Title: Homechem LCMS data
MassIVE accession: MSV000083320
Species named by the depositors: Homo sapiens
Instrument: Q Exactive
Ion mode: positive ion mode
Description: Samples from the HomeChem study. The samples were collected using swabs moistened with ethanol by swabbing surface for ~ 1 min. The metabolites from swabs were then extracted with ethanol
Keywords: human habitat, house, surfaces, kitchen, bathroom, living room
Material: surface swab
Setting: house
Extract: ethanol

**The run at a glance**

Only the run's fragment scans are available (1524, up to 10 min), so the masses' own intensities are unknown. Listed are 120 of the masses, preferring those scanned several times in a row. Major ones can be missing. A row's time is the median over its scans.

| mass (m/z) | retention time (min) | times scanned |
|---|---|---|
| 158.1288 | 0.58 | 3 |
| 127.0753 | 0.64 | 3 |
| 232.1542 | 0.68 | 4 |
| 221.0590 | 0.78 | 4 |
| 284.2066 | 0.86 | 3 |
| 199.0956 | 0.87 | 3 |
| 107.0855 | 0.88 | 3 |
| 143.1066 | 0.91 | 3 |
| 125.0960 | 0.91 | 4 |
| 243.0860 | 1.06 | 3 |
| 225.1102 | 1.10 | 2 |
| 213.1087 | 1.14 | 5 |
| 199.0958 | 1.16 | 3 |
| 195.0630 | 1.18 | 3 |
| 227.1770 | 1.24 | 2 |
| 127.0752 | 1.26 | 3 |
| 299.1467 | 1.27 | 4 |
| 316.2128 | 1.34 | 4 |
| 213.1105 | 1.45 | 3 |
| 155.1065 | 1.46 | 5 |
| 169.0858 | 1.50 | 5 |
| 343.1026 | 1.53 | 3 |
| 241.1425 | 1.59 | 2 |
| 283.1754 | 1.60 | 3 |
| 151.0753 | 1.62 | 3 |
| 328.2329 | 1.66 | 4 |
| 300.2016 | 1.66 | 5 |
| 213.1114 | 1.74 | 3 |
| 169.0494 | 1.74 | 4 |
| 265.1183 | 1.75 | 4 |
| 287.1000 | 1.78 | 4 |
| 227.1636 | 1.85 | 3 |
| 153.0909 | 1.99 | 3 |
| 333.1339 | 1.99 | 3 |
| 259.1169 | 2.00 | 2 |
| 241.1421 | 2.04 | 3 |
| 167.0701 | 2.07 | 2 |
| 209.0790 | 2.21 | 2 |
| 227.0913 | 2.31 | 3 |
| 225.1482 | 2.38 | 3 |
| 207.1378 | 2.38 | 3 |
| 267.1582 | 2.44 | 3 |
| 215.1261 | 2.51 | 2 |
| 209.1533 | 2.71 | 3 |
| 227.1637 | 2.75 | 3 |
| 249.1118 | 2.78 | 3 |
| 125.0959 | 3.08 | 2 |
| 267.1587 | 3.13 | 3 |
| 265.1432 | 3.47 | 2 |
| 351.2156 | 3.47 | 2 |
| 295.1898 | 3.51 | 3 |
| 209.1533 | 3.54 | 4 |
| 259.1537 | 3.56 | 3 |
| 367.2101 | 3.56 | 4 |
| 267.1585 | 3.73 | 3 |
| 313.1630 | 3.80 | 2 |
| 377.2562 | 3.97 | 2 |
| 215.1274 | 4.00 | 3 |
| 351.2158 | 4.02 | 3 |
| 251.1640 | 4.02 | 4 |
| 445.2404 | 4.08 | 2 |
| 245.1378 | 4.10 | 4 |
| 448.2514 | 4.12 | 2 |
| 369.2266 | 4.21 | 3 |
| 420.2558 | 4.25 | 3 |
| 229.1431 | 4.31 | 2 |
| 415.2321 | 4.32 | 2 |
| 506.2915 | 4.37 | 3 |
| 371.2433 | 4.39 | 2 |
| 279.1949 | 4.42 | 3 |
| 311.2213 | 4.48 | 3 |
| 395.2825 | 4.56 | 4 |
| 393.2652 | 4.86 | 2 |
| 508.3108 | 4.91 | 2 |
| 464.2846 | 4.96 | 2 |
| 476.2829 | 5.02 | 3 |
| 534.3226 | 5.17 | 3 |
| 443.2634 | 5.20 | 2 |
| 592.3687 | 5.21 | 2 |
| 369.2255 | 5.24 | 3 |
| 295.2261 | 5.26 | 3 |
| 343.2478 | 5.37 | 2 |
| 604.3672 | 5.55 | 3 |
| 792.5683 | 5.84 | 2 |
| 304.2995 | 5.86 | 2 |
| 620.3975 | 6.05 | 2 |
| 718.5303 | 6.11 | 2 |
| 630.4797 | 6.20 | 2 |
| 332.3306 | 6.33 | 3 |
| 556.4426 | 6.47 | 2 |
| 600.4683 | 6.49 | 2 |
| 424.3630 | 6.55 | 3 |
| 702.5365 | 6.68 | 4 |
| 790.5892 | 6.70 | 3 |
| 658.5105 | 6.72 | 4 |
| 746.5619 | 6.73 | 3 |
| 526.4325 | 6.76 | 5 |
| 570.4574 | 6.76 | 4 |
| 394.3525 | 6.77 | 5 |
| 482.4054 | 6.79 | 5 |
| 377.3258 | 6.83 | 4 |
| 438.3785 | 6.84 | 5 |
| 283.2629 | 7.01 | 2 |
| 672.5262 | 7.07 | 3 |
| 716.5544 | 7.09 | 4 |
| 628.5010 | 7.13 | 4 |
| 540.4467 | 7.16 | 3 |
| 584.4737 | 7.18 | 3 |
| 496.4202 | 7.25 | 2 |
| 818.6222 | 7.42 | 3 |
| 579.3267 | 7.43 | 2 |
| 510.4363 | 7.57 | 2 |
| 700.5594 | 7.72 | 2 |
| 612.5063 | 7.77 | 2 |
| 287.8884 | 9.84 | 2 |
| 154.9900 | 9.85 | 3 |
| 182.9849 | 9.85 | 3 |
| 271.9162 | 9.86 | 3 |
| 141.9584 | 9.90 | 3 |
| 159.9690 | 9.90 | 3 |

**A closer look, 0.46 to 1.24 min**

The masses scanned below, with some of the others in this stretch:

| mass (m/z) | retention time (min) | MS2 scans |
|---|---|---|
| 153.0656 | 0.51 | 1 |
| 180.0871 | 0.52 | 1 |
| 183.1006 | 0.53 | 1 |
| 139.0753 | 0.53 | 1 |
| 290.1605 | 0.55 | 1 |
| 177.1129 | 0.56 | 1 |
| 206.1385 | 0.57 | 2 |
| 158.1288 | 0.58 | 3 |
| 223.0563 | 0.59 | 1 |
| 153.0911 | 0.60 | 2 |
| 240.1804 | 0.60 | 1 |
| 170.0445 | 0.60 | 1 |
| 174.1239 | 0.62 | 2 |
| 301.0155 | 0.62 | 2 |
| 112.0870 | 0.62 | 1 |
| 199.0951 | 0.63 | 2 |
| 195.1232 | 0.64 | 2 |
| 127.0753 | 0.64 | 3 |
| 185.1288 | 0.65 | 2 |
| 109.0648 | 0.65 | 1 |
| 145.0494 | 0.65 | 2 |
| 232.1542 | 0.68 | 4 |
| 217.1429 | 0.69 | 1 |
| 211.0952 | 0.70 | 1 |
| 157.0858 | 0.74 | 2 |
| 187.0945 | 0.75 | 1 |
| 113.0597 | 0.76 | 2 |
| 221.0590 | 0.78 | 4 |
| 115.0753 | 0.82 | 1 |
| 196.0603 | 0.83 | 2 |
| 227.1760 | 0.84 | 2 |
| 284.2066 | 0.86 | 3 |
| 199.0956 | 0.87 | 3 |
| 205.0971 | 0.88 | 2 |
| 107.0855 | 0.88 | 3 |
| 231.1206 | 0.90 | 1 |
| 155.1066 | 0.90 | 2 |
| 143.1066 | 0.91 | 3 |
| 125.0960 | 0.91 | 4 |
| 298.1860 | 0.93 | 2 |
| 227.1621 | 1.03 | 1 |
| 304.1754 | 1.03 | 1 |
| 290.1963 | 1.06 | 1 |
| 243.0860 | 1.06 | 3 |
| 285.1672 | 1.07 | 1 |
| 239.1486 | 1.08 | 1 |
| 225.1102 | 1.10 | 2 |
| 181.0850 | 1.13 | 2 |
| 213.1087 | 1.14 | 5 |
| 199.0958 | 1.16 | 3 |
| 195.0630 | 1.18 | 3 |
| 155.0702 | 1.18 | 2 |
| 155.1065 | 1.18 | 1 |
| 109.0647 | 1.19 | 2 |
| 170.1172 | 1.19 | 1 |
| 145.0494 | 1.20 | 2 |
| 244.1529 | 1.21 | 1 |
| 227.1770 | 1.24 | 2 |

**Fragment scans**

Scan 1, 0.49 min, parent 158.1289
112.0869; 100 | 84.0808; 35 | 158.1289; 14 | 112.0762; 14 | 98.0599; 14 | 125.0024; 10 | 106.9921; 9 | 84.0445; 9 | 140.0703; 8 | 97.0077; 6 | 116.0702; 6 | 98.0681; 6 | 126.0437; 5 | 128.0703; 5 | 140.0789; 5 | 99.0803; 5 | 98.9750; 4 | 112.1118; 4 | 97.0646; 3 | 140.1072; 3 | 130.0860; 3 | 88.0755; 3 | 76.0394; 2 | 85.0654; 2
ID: Likely formula C7H15N3O ([M+H]+, ion C7H16N3O+). Estimated probability 0.86.
Peak assignments:
  158.1289: C7H16N3O+ (precursor)
  112.0869: C5H10N3+ loss of C2H6O
  112.0762: C6H10NO+ loss of CH6N2
  99.0803: C6H11O+ loss of CH5N3
  98.0599: C5H8NO+ loss of C2H8N2
  84.0808: C5H10N+ loss of C2H6N2O
  84.0445: C4H6NO+ loss of C3H10N2

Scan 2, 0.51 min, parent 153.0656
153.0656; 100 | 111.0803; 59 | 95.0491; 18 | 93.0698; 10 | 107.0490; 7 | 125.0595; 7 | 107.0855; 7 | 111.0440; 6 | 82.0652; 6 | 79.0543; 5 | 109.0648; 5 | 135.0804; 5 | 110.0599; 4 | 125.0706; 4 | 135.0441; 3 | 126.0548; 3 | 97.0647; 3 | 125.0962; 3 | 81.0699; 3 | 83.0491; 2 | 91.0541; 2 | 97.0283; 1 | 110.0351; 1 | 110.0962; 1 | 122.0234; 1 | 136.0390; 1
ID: Likely formula C7H8N2O2 ([M+H]+, ion C7H9N2O2+).

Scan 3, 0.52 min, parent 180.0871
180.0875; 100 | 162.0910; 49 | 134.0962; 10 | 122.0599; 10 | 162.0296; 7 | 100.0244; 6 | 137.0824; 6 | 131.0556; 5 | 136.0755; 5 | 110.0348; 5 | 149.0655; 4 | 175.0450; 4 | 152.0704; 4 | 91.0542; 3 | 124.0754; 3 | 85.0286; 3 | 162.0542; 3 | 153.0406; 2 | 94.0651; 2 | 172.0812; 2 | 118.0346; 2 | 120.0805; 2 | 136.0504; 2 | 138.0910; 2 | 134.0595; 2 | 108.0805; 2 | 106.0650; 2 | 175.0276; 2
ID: Tentative composition C6H14NO5+. This scan alone may not settle the call.

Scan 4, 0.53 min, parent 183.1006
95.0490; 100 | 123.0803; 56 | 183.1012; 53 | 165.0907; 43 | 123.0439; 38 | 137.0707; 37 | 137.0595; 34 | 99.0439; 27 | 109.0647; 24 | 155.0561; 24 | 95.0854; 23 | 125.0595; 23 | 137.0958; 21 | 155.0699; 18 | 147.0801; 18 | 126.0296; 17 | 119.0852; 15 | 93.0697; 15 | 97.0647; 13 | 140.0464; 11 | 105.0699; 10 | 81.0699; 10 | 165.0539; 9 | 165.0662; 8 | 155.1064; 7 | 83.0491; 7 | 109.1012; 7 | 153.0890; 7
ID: Likely formula C10H14O3 ([M+H]+, ion C10H15O3+). Estimated probability 0.83.
Peak assignments:
  183.1012: C10H15O3+ (precursor)
  165.0907: C10H13O2+ loss of H2O
  155.1064: C9H15O2+ loss of CO
  155.0699: C8H11O3+ loss of C2H4
  147.0801: C10H11O+ loss of 2 H2O
  140.0464: C7H8O3+•
  137.0958: C9H13O+ loss of CH2O2
  137.0595: C8H9O2+ loss of C2H6O
  125.0595: C7H9O2+ loss of C3H6O
  123.0803: C8H11O+ loss of C2H4O2
  123.0439: C7H7O2+ loss of C3H8O
  119.0852: C9H11+ loss of CH2O2 + H2O
  109.1012: C8H13+ loss of C2H2O3
  109.0647: C7H9O+ loss of C3H6O2
  105.0699: C8H9+ loss of C2H6O3
  99.0439: C5H7O2+ loss of C5H8O
  97.0647: C6H9O+ loss of C4H6O2
  95.0854: C7H11+ loss of C3H4O3
  95.0490: C6H7O+ loss of C4H8O2
  93.0697: C7H9+ loss of C3H6O3
  83.0491: C5H7O+
  81.0699: C6H9+

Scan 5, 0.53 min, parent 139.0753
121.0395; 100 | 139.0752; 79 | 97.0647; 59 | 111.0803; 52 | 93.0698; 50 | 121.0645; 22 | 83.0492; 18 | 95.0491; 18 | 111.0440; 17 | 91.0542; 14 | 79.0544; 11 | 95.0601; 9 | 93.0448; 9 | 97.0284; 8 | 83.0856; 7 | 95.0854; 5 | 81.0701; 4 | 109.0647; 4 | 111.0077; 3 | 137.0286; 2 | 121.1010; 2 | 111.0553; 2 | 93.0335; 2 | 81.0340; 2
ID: The ion is C8H11O2+. Estimated probability 1.00.
Peak assignments:
  139.0752: C8H11O2+ (precursor)
  121.0645: C8H9O+ loss of H2O
  111.0803: C7H11O+ loss of CO
  111.0440: C6H7O2+ loss of C2H4
  97.0647: C6H9O+ loss of C2H2O
  97.0284: C5H5O2+ loss of C3H6
  95.0854: C7H11+ loss of CO2
  95.0491: C6H7O+ loss of C2H4O
  93.0698: C7H9+ loss of CH2O2
  91.0542: C7H7+ loss of CH4O2
  83.0856: C6H11+ loss of C2O2
  83.0492: C5H7O+ loss of C3H4O
  79.0544: C6H7+ loss of C2H4O2

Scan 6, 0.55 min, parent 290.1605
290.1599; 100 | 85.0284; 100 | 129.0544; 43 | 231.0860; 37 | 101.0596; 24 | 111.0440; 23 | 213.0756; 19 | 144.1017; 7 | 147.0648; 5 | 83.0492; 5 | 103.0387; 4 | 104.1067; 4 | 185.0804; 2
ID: The ion is C13H24NO6+. Estimated probability 1.00.
Peak assignments:
  290.1599: C13H24NO6+ (precursor)
  231.0860: C10H15O6+ loss of C3H9N
  213.0756: C10H13O5+
  147.0648: C6H11O4+
  144.1017: C7H14NO2+
  129.0544: C6H9O3+
  111.0440: C6H7O2+
  101.0596: C5H9O2+
  85.0284: C4H5O2+
  83.0492: C5H7O+

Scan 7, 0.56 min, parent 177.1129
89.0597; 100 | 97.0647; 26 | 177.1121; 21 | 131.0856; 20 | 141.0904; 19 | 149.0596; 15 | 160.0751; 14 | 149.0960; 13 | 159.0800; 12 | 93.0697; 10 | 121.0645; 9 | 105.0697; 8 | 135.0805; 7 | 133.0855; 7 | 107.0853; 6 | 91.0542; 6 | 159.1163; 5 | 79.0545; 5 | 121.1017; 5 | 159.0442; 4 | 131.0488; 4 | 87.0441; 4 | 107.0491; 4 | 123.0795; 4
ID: The ion is C8H17O4+. Estimated probability 0.97.
Peak assignments:
  177.1121: C8H17O4+ (precursor)
  141.0904: C8H13O2+ loss of 2 H2O
  133.0855: C6H13O3+ loss of C2H4O
  105.0697: C8H9+
  97.0647: C6H9O+
  93.0697: C7H9+
  91.0542: C7H7+
  89.0597: C4H9O2+ loss of C4H8O2
  79.0545: C6H7+

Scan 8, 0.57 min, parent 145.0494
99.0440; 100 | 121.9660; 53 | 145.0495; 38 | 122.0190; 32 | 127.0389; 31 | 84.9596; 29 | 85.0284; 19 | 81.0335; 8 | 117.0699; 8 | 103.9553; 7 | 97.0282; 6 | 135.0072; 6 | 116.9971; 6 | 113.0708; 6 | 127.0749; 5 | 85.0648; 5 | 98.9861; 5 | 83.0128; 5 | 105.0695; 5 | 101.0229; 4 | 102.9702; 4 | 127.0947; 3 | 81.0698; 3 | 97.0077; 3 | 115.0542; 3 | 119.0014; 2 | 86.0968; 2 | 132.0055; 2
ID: The ion is C6H9O4+. This scan alone may not settle the call. Estimated probability 0.96.
Peak assignments:
  145.0495: C6H9O4+ (precursor)
  127.0389: C6H7O3+ loss of H2O
  101.0229: C4H5O3+ loss of C2H4O
  99.0440: C5H7O2+ loss of CH2O2
  97.0282: C5H5O2+ loss of CH4O2
  85.0284: C4H5O2+ loss of C2H4O2
  83.0128: C4H3O2+ loss of C2H6O2
  81.0335: C5H5O+ loss of CH2O2 + H2O

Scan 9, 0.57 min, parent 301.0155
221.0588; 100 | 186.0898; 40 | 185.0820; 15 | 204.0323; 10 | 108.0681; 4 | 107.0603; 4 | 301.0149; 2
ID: Mass differences fit SO3 to 221.0588. Ranked ion formulas (unconfirmed): C10H10ClN4O3S+, score 0.40.

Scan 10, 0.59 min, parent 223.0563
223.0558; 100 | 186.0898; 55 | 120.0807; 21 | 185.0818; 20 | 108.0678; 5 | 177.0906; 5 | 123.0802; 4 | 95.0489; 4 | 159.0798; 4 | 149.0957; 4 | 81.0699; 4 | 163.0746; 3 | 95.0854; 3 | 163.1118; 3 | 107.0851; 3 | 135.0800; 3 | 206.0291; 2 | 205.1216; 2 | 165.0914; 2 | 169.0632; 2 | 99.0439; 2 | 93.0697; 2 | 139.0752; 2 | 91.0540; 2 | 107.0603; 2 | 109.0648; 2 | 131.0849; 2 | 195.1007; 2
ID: Small ions: 123.0802 C8H11O+, 95.0854 C7H11+, 95.0489 C6H7O+, 81.0699 C6H9+.

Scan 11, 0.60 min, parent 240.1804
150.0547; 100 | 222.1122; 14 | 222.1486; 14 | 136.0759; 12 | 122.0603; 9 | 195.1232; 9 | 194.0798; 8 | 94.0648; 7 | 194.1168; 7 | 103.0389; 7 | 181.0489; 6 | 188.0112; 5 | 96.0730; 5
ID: The ion is C10H26NO5+. This scan alone may not settle the call. Much of the strong signal is not assigned to this ion.

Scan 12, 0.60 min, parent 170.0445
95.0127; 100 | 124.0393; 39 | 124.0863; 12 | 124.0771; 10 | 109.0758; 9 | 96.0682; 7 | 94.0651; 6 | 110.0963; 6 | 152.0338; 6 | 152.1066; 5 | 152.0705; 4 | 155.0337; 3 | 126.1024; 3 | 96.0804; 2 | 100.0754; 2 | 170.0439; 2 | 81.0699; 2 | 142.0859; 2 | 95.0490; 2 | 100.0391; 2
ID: Tentatively N-(2-furoyl)glycine, O=C(O)CNC(=O)c1ccco1 (C7H7NO4, [M+H]+). This scan alone may not settle the call. Estimated probability 0.54.
Peak assignments:
  170.0439: C7H8NO4+ (precursor)
  152.0338: C7H6NO3+ loss of H2O
  124.0393: C6H6NO2+ loss of CH2O2
  95.0127: C5H3O2+ loss of C2H5NO2
Chance of each structure for C7H7NO4 [M+H]+:
  N-(2-furoyl)glycine, O=C(O)CNC(=O)c1ccco1 (0.54)
  not listed (0.46)

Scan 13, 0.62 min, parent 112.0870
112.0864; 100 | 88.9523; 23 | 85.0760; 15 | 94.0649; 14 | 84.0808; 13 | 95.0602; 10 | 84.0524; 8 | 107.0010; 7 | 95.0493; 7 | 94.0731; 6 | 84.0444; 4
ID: Likely formula C5H9N3 ([M+H]+, ion C5H10N3+).

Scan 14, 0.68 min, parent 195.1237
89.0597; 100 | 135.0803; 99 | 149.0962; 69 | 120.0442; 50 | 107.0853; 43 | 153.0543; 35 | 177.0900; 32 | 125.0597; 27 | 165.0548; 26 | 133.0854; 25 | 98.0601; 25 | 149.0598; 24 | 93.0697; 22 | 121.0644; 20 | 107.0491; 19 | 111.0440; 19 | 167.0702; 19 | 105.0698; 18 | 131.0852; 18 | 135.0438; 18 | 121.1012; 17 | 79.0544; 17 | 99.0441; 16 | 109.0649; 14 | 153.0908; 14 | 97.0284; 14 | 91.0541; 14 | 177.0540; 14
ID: Small ions: 149.0962 C10H13O+, 135.0803 C9H11O+, 125.0597 C7H9O2+, 121.1012 C9H13+, 98.0601 C5H8NO+, 89.0597 C4H9O2+. Possible markers: 89.0597 (polyethylene glycol unit).

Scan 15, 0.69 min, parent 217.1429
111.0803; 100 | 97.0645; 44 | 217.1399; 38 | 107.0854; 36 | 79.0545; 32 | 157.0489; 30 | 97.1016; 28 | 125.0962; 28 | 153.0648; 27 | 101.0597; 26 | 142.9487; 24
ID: Likely formula C11H20O4 ([M+H]+, ion C11H21O4+). Estimated probability 1.00.
Peak assignments:
  125.0962: C8H13O+ loss of C3H8O3
  111.0803: C7H11O+
  107.0854: C8H11+
  101.0597: C5H9O2+
  97.1016: C7H13+
  97.0645: C6H9O+
  79.0545: C6H7+
Chance of each structure for C11H20O4 [M+H]+:
  azelaic acid monoethyl ester, CCOC(=O)CCCCCCCC(=O)O (0.09)
  Undecanedioic acid, O=C(O)CCCCCCCCCC(=O)O (0.08)
  10-Methoxy-10-oxodecanoic acid, COC(=O)CCCCCCCCC(=O)O (0.07)
  not listed (0.76)

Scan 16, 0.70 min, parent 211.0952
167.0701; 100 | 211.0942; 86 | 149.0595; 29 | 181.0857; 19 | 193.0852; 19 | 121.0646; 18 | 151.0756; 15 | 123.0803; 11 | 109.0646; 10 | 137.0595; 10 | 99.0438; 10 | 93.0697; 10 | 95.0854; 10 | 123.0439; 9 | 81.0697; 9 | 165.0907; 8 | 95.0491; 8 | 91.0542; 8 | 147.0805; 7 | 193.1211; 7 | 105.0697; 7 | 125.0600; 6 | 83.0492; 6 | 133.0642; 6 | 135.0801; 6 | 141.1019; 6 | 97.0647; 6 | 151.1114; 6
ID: Mass differences fit H2O to 193.0852, CH2O to 181.0857. Ranked ion formulas (unconfirmed): C11H15O4+, score 0.89. Assuming C11H15O4+: assigned ions: 193.0852 C11H13O3+, 181.0857 C10H13O3+, 167.0701 C9H11O3+, 165.0907 C10H13O2+, 151.0756 C9H11O2+, 149.0595 C9H9O2+, 147.0805 C10H11O+, 137.0595 C8H9O2+, 135.0801 C9H11O+, 133.0642 C9H9O+, 125.0600 C7H9O2+, 123.0803 C8H11O+, 123.0439 C7H7O2+, 121.0646 C8H9O+, 109.0646 C7H9O+, 105.0697 C8H9+, 99.0438 C5H7O2+, 97.0647 C6H9O+, 95.0854 C7H11+, 95.0491 C6H7O+, 93.0697 C7H9+, 91.0542 C7H7+, 83.0492 C5H7O+, 81.0697 C6H9+. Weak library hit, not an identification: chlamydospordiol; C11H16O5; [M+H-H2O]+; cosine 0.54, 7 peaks. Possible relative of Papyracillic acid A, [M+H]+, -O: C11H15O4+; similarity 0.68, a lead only.

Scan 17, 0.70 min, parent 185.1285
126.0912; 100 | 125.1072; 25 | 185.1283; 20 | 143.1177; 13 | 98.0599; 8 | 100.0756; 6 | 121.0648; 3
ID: [M+H]+ of C9H16N2O2, probably N-[3-(2-oxopyrrolidin-1-yl)propyl]acetamide, CC(=O)NCCCN1CCCC1=O. Estimated probability 0.76. Class: Pyrrolidines.
Peak assignments:
  185.1283: C9H17N2O2+ (precursor)
  143.1177: C7H15N2O+ loss of C2H2O
  126.0912: C7H12NO+ (piece *CCCN1CCCC1=O)
  125.1072: C7H13N2+ loss of C2H4O2
  100.0756: C5H10NO+ loss of C4H7NO
  98.0599: C5H8NO+ loss of C4H9NO
Chance of each structure for C9H16N2O2 [M+H]+:
  N-[3-(2-oxopyrrolidin-1-yl)propyl]acetamide, CC(=O)NCCCN1CCCC1=O (0.76)
  not listed (0.24)

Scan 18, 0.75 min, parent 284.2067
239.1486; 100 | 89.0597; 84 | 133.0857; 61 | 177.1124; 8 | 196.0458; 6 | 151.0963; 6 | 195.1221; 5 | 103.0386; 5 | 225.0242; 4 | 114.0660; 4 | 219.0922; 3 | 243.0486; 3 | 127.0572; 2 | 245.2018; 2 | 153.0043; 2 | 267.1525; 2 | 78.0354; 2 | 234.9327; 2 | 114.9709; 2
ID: Tentatively 3,6,9,12,15-Pentaoxaheptadecan-1-ol, CCOCCOCCOCCOCCOCCO (C12H26O6, [M+NH4]+). Estimated probability 0.54. Class: Organooxygen compounds.
Peak assignments:
  239.1486: C10H23O6+ loss of C2H7N
  195.1221: C8H19O5+ loss of C4H11NO
  151.0963: C6H15O4+
  133.0857: C6H13O3+
  103.0386: C4H7O3+
  89.0597: C4H9O2+
Chance of each structure for C12H26O6 [M+NH4]+:
  3,6,9,12,15-Pentaoxaheptadecan-1-ol, CCOCCOCCOCCOCCOCCO (0.54)
  not listed (0.46)

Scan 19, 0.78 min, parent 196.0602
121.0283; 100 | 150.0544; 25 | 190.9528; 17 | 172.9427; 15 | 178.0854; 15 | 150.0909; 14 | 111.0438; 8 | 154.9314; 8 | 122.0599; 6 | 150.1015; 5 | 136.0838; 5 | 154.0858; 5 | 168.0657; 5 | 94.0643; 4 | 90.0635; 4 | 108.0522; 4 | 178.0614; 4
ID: [M+H]+ of C9H9NO4, probably m-Hydroxyhippuric acid, O=C(O)CNC(=O)c1cccc(O)c1. Estimated probability 0.70.
Peak assignments:
  168.0657: C8H10NO3+ loss of CO
  150.0544: C8H8NO2+ loss of CH2O2
  122.0599: C7H8NO+ loss of C2H2O3
  121.0283: C7H5O2+ (piece *C(=O)c1cccc(O)c1)
  111.0438: C6H7O2+ loss of C3H3NO2
  94.0643: C6H8N+
Chance of each structure for C9H9NO4 [M+H]+:
  m-Hydroxyhippuric acid, O=C(O)CNC(=O)c1cccc(O)c1 (0.70)
  not listed (0.30)

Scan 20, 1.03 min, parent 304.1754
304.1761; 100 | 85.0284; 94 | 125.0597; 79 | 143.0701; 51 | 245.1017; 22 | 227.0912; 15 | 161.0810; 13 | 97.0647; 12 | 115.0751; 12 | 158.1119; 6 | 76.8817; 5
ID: The ion is C14H26NO6+. Estimated probability 1.00. Class: Fatty Acyls.
Peak assignments:
  304.1761: C14H26NO6+ (precursor)
  245.1017: C11H17O6+ loss of C3H9N
  227.0912: C11H15O5+
  161.0810: C7H13O4+
  143.0701: C7H11O3+
  125.0597: C7H9O2+
  115.0751: C6H11O2+
  97.0647: C6H9O+
  85.0284: C4H5O2+

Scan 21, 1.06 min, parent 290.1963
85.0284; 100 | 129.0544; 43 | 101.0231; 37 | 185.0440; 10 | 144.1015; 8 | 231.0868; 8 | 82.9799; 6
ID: Lipid: CAR 7:0;O (C14H27NO5, [M+H]+). Only the carbons, unsaturation and extra oxygens of the chain are known.
Peak assignments:
  144.1015: C7H14NO2+
  129.0544: C6H9O3+
  101.0231: C4H5O3+
  85.0284: C4H5O2+

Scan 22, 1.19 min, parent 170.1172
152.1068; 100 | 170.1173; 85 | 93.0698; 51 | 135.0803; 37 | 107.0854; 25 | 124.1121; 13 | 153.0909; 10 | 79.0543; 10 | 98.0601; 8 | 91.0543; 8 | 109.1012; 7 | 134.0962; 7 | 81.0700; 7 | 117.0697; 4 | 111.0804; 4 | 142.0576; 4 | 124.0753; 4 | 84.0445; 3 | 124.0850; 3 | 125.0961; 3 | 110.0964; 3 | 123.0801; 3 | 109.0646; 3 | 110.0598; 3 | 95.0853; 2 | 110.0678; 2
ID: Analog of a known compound (NCC1(CC(=O)O)CC2CCC2C1); mass difference -14.0157, -CH2. Ion C9H16NO2+, neutral C9H15NO2. The scaffold is a hypothesis.
Peak assignments:
  170.1173: C9H16NO2+ (precursor)
  153.0909: C9H13O2+ loss of NH3
  152.1068: C9H14NO+ loss of H2O
  135.0803: C9H11O+ loss of H2O + NH3
  134.0962: C9H12N+ loss of 2 H2O
  125.0961: C8H13O+ loss of CH3NO
  117.0697: C9H9+ loss of 2 H2O + NH3
  111.0804: C7H11O+ loss of C2H5NO
  109.0646: C7H9O+ loss of C2H7NO
  107.0854: C8H11+ loss of CH5NO2
  93.0698: C7H9+ loss of C2H7NO2
  91.0543: C7H7+
  81.0700: C6H9+ loss of C3H7NO2
  79.0543: C6H7+ loss of C3H9NO2

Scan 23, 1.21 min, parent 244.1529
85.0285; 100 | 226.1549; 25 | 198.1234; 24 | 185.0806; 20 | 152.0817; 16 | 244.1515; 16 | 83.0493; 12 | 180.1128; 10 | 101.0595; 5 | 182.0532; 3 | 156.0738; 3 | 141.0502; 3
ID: acylcarnitine; CAR 5:1; C12H21NO4; [M+H]+.
Peak assignments:
  244.1515: C12H22NO4+ (precursor)
  185.0806: C9H13O4+ loss of C3H9N
  101.0595: C5H9O2+
  85.0285: C4H5O2+
  83.0493: C5H7O+

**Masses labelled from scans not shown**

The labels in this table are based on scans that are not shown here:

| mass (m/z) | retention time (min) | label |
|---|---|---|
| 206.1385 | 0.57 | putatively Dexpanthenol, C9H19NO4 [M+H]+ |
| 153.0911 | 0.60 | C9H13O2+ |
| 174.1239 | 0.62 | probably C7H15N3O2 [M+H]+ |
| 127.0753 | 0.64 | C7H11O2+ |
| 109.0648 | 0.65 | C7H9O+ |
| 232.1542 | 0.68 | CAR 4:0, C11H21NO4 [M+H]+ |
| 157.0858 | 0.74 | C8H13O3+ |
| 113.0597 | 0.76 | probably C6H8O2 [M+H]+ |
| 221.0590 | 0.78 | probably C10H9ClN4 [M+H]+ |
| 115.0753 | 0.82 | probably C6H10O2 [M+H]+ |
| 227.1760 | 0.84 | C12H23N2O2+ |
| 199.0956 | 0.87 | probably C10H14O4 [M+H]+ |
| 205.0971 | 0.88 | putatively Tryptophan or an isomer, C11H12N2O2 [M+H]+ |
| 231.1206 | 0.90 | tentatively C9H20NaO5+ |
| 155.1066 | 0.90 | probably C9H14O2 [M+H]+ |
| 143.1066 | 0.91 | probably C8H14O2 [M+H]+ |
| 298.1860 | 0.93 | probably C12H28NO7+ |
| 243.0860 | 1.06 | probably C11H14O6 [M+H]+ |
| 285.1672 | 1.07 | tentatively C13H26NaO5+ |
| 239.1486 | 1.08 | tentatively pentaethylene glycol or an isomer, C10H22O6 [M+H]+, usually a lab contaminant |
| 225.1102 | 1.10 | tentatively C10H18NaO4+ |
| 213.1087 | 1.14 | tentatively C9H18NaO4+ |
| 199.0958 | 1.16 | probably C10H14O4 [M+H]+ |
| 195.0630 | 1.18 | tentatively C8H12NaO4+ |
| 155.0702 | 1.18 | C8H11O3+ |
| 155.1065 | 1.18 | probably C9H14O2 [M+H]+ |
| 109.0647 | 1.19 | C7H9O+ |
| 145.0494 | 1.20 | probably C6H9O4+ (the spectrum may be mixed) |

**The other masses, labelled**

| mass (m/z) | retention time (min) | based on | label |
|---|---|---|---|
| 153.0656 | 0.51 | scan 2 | probably C7H8N2O2 [M+H]+ |
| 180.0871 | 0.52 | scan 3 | tentatively C6H14NO5+ |
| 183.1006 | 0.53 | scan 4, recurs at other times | probably C10H14O3 [M+H]+ (perhaps background, or a peak's tail) |
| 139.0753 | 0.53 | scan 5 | C8H11O2+ |
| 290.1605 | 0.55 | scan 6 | C13H24NO6+ |
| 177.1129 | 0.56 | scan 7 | C8H17O4+ |
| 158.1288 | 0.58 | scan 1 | probably C7H15N3O [M+H]+ |
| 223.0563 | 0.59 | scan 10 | unknown |
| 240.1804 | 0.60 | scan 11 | probably C10H26NO5+ (the spectrum may be mixed) |
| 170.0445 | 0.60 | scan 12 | tentatively N-(2-furoyl)glycine, C7H7NO4 [M+H]+ |
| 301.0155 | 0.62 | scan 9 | unknown |
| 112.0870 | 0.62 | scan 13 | probably C5H9N3 [M+H]+ |
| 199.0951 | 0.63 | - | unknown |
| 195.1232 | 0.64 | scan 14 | unknown |
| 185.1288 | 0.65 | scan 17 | likely N-[3-(2-oxopyrrolidin-1-yl)propyl]acetamide, C9H16N2O2 [M+H]+ |
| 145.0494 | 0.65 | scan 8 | probably C6H9O4+ |
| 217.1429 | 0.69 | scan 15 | probably C11H20O4 [M+H]+ |
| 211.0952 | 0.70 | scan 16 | unknown |
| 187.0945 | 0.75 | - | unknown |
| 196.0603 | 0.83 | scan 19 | likely m-Hydroxyhippuric acid, C9H9NO4 [M+H]+ |
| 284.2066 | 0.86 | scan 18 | tentatively 3,6,9,12,15-Pentaoxaheptadecan-1-ol, C12H26O6 [M+NH4]+, usually a lab contaminant |
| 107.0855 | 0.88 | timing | probably [M+H-2H2O]+ of the molecule that gives 143.1066 (C8H14O2) |
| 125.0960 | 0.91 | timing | probably [M+H-H2O]+ of the molecule that gives 143.1066 (C8H14O2) |
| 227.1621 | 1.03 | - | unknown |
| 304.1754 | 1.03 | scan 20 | C14H26NO6+ |
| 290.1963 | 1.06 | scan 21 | CAR 7:0;O, C14H27NO5 [M+H]+ |
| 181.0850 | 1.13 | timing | probably [M+H-H2O]+ of the molecule that gives 199.0958 (C10H14O4) |
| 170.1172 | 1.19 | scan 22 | C9H16NO2+ |
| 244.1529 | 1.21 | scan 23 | CAR 5:1, C12H21NO4 [M+H]+ |
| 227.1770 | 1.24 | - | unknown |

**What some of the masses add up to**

- At 0.91 min, 3 masses probably come from one molecule, C8H14O2: 143.1066 [M+H]+, 125.0960 [M+H-H2O]+ and 107.0855 [M+H-2H2O]+.
- At 1.16 min, 2 masses probably come from one molecule, C10H14O4: 199.0958 [M+H]+ and 181.0850 [M+H-H2O]+.